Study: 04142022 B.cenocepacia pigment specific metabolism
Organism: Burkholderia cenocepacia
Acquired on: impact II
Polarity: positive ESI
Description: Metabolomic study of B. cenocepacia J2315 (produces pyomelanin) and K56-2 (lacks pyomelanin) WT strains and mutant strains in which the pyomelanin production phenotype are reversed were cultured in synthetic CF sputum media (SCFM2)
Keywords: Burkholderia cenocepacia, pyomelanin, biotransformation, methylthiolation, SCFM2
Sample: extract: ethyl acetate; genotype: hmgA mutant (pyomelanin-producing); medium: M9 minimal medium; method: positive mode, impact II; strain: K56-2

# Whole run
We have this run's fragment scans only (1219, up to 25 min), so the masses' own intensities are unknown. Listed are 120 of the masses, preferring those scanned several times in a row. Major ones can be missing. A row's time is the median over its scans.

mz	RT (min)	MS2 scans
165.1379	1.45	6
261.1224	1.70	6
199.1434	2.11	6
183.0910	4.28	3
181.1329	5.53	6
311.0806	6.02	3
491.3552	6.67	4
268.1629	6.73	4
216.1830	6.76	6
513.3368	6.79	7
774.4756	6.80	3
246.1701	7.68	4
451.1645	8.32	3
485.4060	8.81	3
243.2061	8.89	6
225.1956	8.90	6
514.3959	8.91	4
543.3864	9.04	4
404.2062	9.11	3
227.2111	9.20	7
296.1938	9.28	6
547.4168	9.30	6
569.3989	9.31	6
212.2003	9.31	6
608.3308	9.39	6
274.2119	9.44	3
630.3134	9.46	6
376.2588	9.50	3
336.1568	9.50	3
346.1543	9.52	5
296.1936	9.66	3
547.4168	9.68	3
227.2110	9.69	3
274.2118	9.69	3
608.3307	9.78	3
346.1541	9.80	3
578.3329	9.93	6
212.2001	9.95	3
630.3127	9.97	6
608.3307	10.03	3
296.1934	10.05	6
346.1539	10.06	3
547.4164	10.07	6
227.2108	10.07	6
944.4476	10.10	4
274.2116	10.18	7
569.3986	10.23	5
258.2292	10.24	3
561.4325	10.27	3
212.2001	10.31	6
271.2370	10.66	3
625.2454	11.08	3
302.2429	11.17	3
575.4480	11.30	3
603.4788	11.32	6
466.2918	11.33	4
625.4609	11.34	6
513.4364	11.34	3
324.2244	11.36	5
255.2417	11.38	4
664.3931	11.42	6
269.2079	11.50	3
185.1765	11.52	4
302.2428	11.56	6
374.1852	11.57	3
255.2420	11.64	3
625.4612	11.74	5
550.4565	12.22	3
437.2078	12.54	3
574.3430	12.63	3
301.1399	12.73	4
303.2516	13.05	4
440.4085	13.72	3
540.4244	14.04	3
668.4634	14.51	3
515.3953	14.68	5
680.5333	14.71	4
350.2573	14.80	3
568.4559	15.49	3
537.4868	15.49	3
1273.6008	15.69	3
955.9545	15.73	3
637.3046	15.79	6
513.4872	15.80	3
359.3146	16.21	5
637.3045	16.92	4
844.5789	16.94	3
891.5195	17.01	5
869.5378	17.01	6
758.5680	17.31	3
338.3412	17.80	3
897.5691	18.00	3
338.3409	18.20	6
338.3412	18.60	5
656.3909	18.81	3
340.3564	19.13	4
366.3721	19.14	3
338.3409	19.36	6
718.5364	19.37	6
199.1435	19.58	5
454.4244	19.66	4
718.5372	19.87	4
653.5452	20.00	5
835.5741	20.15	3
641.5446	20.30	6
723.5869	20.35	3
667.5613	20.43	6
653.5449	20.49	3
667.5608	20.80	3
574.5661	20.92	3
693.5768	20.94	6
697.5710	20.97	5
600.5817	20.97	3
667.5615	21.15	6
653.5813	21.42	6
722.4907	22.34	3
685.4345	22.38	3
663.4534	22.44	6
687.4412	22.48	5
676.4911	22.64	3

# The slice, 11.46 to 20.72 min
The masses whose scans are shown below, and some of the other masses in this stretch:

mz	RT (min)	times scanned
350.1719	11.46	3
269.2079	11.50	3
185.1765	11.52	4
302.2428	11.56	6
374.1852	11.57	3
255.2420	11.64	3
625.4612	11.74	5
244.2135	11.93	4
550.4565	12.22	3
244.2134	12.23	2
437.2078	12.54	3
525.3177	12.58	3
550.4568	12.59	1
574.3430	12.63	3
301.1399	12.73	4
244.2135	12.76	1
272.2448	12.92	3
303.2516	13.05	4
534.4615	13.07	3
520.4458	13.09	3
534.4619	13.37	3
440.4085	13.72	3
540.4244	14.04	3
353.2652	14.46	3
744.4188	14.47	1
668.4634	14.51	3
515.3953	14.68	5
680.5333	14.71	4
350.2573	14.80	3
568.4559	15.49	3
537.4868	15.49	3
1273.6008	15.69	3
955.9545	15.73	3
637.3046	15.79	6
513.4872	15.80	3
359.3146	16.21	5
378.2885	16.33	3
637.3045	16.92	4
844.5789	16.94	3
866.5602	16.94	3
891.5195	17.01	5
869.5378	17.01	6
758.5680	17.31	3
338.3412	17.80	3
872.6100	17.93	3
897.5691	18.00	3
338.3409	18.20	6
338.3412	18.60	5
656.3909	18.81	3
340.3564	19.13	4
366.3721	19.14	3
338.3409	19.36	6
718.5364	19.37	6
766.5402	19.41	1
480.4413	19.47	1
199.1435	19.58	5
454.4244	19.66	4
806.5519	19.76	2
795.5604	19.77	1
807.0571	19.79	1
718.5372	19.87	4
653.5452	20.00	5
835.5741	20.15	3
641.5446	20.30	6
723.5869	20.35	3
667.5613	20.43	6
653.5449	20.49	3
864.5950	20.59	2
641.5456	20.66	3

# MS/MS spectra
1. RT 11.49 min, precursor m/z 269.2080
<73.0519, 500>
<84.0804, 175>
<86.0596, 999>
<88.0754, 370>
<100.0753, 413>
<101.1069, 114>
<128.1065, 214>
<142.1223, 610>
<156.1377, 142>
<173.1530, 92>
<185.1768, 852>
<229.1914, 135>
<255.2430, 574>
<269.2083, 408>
No confident formula. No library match.

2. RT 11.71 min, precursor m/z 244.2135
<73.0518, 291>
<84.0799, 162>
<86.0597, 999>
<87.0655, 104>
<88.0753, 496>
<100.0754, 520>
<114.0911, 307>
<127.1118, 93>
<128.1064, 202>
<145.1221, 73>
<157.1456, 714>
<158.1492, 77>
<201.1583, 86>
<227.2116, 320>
No confident formula. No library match.

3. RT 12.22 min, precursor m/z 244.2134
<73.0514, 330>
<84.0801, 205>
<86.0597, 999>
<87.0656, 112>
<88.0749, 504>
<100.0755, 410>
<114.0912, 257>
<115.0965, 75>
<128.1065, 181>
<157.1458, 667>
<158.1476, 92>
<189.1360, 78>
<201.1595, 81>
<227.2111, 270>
No confident formula. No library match.

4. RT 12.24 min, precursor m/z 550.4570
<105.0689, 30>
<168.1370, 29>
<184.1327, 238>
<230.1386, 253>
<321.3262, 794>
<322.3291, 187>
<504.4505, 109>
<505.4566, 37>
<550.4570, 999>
Mass differences fit CH2O2 to 504.4505. Candidate ion formulas, none certain: C32H60N3O4+ 0.17. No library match.

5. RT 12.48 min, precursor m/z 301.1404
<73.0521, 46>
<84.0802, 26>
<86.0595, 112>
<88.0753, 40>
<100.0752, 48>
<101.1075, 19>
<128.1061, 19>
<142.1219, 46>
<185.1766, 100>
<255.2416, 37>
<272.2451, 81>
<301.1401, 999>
Low-mass fragments fit 101.1075 C5H13N2+, 88.0753 C4H10NO+, 86.0595 C4H8NO+, 84.0802 C5H10N+. Often a marker: 84.0802 (lysine or pipecolate immonium); isomers are possible. No confident formula. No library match.

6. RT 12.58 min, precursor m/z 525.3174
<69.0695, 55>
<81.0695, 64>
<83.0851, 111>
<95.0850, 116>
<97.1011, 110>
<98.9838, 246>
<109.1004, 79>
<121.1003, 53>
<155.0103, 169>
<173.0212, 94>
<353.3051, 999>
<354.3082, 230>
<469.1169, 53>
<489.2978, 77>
C25H50O9P+; most likely C25H49O9P as [M+H]+. No structure assigned. (p = 0.97). Likely class: Glycerophospholipids.
Assigned peaks:
  69.0695 C5H9+
  81.0695 C6H9+
  83.0851 C6H11+
  95.0850 C7H11+
  97.1011 C7H13+
  98.9838 H4O4P+
  109.1004 C8H13+
  121.1003 C9H13+
  155.0103 C3H8O5P+
  173.0212 C3H10O6P+
  353.3051 C22H41O3+
  489.2978 C25H46O7P+

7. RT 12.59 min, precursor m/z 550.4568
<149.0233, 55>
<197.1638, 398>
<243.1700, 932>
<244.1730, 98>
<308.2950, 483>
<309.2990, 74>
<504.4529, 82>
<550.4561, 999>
Ion formula probably C32H60N3O4+. (p = 0.72).
Assigned peaks:
  149.0233 C8H5O3+
  197.1638 C11H21N2O+
  243.1700 C12H23N2O3+
  308.2950 C20H38NO+
  504.4529 C31H58N3O2+
  550.4561 C32H60N3O4+ (precursor)

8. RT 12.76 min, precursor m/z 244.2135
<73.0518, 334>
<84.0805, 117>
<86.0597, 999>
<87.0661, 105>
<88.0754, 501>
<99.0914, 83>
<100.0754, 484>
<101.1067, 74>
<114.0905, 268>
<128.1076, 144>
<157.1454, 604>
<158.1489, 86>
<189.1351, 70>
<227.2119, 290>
Low-mass fragments fit 101.1067 C5H13N2+, 99.0914 C5H11N2+. No confident formula. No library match.

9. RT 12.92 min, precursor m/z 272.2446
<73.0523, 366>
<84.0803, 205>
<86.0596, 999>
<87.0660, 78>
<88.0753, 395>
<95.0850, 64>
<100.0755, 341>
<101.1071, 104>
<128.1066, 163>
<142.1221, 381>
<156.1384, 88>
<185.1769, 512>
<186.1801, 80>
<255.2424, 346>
Low-mass fragments fit 101.1071 C5H13N2+. No confident formula. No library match.

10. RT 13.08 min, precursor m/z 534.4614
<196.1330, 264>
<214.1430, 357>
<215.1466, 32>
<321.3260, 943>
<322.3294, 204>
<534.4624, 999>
Candidate ion formulas, none certain: C32H60N3O3+ 0.46. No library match.

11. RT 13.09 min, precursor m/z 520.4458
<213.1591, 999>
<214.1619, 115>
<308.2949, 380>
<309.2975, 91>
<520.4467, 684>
Candidate ion formulas, none certain: C31H58N3O3+ 0.51. Top candidate: [M+H]+ of C31H57N3O3. If C31H58N3O3+: fragments: 308.2949 C20H38NO+, 213.1591 C11H21N2O2+. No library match.

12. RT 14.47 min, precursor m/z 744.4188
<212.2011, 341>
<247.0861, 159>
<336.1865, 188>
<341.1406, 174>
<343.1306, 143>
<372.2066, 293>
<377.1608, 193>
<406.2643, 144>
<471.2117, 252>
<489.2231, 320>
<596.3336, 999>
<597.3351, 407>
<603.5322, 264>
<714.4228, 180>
No confident formula. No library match.

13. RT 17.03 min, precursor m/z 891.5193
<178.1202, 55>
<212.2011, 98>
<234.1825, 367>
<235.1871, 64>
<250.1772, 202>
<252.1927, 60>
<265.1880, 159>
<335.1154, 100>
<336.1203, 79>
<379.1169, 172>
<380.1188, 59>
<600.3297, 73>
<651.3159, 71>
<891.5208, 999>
No confident formula. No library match.

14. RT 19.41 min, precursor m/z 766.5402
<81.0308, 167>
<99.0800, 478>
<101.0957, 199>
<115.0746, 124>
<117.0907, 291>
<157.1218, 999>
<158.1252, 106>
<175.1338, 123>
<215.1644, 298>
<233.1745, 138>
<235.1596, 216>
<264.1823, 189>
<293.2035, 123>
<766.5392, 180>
Low-mass fragments fit 157.1218 C9H17O2+, 117.0907 C6H13O2+, 101.0957 C6H13O+. No confident formula. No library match.

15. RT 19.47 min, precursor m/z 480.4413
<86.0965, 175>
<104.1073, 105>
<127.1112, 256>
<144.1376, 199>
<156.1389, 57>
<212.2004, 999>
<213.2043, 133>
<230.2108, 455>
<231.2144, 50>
[M+H]+ of C30H57NO3; a weak lead is [6-[[(Z)-docos-13-enyl]amino]-6-oxohexyl] acetate, CCCCCCCCC=CCCCCCCCCCCCCNC(=O)CCCCCOC(C)=O or something close to it. (p = 0.51). Likely class: Fatty Acyls.
Assigned peaks:
  86.0965 C5H12N+
  104.1073 C5H14NO+
  127.1112 C8H15O+
  144.1376 C8H18NO+
  212.2004 C13H26NO+
  230.2108 C13H28NO2+

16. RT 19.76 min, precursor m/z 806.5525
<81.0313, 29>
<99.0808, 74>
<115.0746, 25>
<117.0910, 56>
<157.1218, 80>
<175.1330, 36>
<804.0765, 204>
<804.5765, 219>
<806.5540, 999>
Low-mass fragments fit 157.1218 C9H17O2+, 117.0910 C6H13O2+, 99.0808 C6H11O+. No confident formula. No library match.

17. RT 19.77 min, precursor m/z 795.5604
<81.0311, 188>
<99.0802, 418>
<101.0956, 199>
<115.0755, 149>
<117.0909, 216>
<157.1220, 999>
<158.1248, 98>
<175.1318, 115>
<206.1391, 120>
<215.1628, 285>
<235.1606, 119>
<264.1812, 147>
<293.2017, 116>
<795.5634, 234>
Low-mass fragments fit 157.1220 C9H17O2+, 117.0909 C6H13O2+, 115.0755 C6H11O2+, 99.0802 C6H11O+. No confident formula. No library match.

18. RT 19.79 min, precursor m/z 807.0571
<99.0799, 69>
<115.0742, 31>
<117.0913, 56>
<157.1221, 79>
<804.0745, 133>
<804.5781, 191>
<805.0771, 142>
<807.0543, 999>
Low-mass fragments fit 157.1221 C9H17O2+, 117.0913 C6H13O2+. No confident formula. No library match.

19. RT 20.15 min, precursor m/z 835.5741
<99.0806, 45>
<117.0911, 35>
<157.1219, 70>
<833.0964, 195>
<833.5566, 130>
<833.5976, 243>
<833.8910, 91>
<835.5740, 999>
Low-mass fragments fit 157.1219 C9H17O2+, 117.0911 C6H13O2+, 99.0806 C6H11O+. No confident formula. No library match.

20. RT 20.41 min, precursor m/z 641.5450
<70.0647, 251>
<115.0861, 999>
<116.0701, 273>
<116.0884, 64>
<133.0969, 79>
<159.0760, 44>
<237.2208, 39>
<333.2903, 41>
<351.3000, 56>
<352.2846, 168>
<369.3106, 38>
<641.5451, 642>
C37H73N2O6+; most likely C37H72N2O6 as [M+H]+. No structure assigned. (p = 0.83). Likely class: Carboxylic acids and derivatives.
Assigned peaks:
  70.0647 C4H8N+
  115.0861 C5H11N2O+
  116.0701 C5H10NO2+
  133.0969 C5H13N2O2+
  159.0760 C6H11N2O3+
  333.2903 C21H37N2O+
  351.3000 C21H39N2O2+
  352.2846 C21H38NO3+
  641.5451 C37H73N2O6+ (precursor)

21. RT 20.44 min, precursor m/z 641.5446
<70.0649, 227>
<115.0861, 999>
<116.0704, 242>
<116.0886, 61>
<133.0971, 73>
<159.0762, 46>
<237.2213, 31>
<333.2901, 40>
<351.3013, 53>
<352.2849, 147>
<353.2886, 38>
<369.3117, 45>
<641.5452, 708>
C37H73N2O6+; most likely C37H72N2O6 as [M+H]+. No structure assigned. (p = 0.83). Likely class: Carboxylic acids and derivatives.
Assigned peaks:
  70.0649 C4H8N+
  115.0861 C5H11N2O+
  116.0704 C5H10NO2+
  133.0971 C5H13N2O2+
  159.0762 C6H11N2O3+
  333.2901 C21H37N2O+
  351.3013 C21H39N2O2+
  352.2849 C21H38NO3+
  369.3117 C21H41N2O3+
  641.5452 C37H73N2O6+ (precursor)

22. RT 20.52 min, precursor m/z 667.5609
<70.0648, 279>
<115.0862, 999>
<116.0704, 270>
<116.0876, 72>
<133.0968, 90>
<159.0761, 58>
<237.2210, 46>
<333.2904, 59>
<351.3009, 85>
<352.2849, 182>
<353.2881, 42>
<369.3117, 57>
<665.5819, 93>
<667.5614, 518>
C39H75N2O6+; most likely C39H74N2O6 as [M+H]+. No structure assigned. (p = 0.87). Likely class: Carboxylic acids and derivatives.
Ranked candidates for C39H74N2O6 [M+H]+:
  CCCCCCC=CCCCCCCCC(O)CC(=O)OC(CCCCCCCCCCCCC)CC(=O)NC(CCCN)C(=O)O (in silico) 0.11
  none of these 0.89
Assigned peaks:
  70.0648 C4H8N+
  115.0862 C5H11N2O+
  116.0704 C5H10NO2+
  133.0968 C5H13N2O2+
  159.0761 C6H11N2O3+
  237.2210 C16H29O+
  333.2904 C21H37N2O+
  351.3009 C21H39N2O2+
  352.2849 C21H38NO3+
  369.3117 C21H41N2O3+
  667.5614 C39H75N2O6+ (precursor)

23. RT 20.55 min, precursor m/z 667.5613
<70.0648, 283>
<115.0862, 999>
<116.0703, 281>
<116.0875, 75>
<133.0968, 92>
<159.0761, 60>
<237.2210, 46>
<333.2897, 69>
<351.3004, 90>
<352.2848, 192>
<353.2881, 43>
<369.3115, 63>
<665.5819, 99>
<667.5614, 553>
C39H75N2O6+; most likely C39H74N2O6 as [M+H]+. No structure assigned. (p = 0.87). Likely class: Carboxylic acids and derivatives.
Ranked candidates for C39H74N2O6 [M+H]+:
  CCCCCCC=CCCCCCCCC(O)CC(=O)OC(CCCCCCCCCCCCC)CC(=O)NC(CCCN)C(=O)O (in silico) 0.11
  none of these 0.89
Assigned peaks:
  70.0648 C4H8N+
  115.0862 C5H11N2O+
  116.0703 C5H10NO2+
  133.0968 C5H13N2O2+
  159.0761 C6H11N2O3+
  237.2210 C16H29O+
  333.2897 C21H37N2O+
  351.3004 C21H39N2O2+
  352.2848 C21H38NO3+
  369.3115 C21H41N2O3+
  667.5614 C39H75N2O6+ (precursor)

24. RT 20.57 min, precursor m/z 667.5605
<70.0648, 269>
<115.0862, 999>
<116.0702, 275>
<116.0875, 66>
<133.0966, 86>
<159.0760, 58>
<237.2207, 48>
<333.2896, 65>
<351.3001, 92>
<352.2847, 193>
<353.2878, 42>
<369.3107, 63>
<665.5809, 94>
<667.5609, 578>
C39H75N2O6+; most likely C39H74N2O6 as [M+H]+. No structure assigned. (p = 0.87). Likely class: Carboxylic acids and derivatives.
Ranked candidates for C39H74N2O6 [M+H]+:
  CCCCCCC=CCCCCCCCC(O)CC(=O)OC(CCCCCCCCCCCCC)CC(=O)NC(CCCN)C(=O)O (in silico) 0.11
  none of these 0.89
Assigned peaks:
  70.0648 C4H8N+
  115.0862 C5H11N2O+
  116.0702 C5H10NO2+
  133.0966 C5H13N2O2+
  159.0760 C6H11N2O3+
  237.2207 C16H29O+
  333.2896 C21H37N2O+
  351.3001 C21H39N2O2+
  352.2847 C21H38NO3+
  369.3107 C21H41N2O3+
  667.5609 C39H75N2O6+ (precursor)

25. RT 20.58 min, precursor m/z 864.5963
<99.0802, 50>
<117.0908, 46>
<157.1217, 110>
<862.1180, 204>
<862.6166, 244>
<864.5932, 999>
Low-mass fragments fit 117.0908 C6H13O2+, 99.0802 C6H11O+. No confident formula. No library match.

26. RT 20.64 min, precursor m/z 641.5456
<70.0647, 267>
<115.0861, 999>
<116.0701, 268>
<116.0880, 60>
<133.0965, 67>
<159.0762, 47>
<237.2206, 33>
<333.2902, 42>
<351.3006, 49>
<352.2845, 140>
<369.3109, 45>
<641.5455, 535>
C37H73N2O6+; most likely C37H72N2O6 as [M+H]+. No structure assigned. (p = 0.83). Likely class: Carboxylic acids and derivatives.
Assigned peaks:
  70.0647 C4H8N+
  115.0861 C5H11N2O+
  116.0701 C5H10NO2+
  133.0965 C5H13N2O2+
  159.0762 C6H11N2O3+
  333.2902 C21H37N2O+
  351.3006 C21H39N2O2+
  352.2845 C21H38NO3+
  369.3109 C21H41N2O3+
  641.5455 C37H73N2O6+ (precursor)

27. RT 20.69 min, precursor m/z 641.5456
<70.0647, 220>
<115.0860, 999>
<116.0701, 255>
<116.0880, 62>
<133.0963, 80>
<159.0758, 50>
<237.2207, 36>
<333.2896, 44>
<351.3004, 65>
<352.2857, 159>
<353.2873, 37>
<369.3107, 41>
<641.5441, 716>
C37H73N2O6+; most likely C37H72N2O6 as [M+H]+. No structure assigned. (p = 0.83). Likely class: Carboxylic acids and derivatives.
Assigned peaks:
  70.0647 C4H8N+
  115.0860 C5H11N2O+
  116.0701 C5H10NO2+
  133.0963 C5H13N2O2+
  159.0758 C6H11N2O3+
  333.2896 C21H37N2O+
  351.3004 C21H39N2O2+
  352.2857 C24H36N2+•
  369.3107 C21H41N2O3+
  641.5441 C37H73N2O6+ (precursor)

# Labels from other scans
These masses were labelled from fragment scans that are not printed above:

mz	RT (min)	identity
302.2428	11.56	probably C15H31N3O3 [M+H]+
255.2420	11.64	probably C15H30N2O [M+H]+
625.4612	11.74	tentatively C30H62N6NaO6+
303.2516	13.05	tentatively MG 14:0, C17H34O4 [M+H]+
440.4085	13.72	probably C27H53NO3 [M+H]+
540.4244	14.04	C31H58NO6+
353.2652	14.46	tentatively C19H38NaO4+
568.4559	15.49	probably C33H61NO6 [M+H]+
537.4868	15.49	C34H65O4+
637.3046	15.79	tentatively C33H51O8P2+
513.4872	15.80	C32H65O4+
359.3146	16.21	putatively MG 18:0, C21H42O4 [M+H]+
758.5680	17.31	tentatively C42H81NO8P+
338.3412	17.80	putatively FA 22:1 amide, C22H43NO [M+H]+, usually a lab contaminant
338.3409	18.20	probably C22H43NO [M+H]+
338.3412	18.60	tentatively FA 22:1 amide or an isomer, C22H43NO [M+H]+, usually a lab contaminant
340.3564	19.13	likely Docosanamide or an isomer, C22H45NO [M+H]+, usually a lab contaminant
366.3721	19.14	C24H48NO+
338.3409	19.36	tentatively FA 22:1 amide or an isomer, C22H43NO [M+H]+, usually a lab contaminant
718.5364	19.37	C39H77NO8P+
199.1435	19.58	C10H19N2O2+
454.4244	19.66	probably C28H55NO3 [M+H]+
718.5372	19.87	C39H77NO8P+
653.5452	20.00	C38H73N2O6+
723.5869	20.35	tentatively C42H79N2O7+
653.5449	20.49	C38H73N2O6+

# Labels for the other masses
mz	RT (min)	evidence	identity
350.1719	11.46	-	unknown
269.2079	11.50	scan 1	unknown
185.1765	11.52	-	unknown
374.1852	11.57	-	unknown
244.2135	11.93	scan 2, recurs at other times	unknown (perhaps background, or a peak's tail)
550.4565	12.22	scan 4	unknown
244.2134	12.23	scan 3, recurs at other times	unknown (perhaps background, or a peak's tail)
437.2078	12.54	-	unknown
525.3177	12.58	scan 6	probably C25H49O9P [M+H]+
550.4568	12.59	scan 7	tentatively C32H60N3O4+
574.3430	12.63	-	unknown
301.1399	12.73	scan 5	unknown
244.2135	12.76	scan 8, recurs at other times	unknown (perhaps background, or a peak's tail)
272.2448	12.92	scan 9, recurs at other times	unknown (perhaps background, or a peak's tail)
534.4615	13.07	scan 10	unknown
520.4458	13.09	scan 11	unknown
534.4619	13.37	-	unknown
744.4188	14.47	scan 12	unknown
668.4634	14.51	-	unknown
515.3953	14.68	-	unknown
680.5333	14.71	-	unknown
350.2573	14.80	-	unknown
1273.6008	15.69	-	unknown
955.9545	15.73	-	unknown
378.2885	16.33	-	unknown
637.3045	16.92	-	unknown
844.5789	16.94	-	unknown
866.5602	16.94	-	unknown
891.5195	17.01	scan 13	unknown
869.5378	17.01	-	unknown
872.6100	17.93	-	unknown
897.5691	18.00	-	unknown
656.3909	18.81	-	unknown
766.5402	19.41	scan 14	unknown
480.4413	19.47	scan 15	tentatively [6-[[(Z)-docos-13-enyl]amino]-6-oxohexyl] acetate or an isomer, C30H57NO3 [M+H]+
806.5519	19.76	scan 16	unknown
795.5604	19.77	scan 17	unknown
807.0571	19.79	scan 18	unknown
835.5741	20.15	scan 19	unknown
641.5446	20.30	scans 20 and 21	probably C37H72N2O6 [M+H]+
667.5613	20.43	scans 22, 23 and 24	probably C39H74N2O6 [M+H]+
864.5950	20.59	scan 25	unknown
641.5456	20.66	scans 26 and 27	probably C37H72N2O6 [M+H]+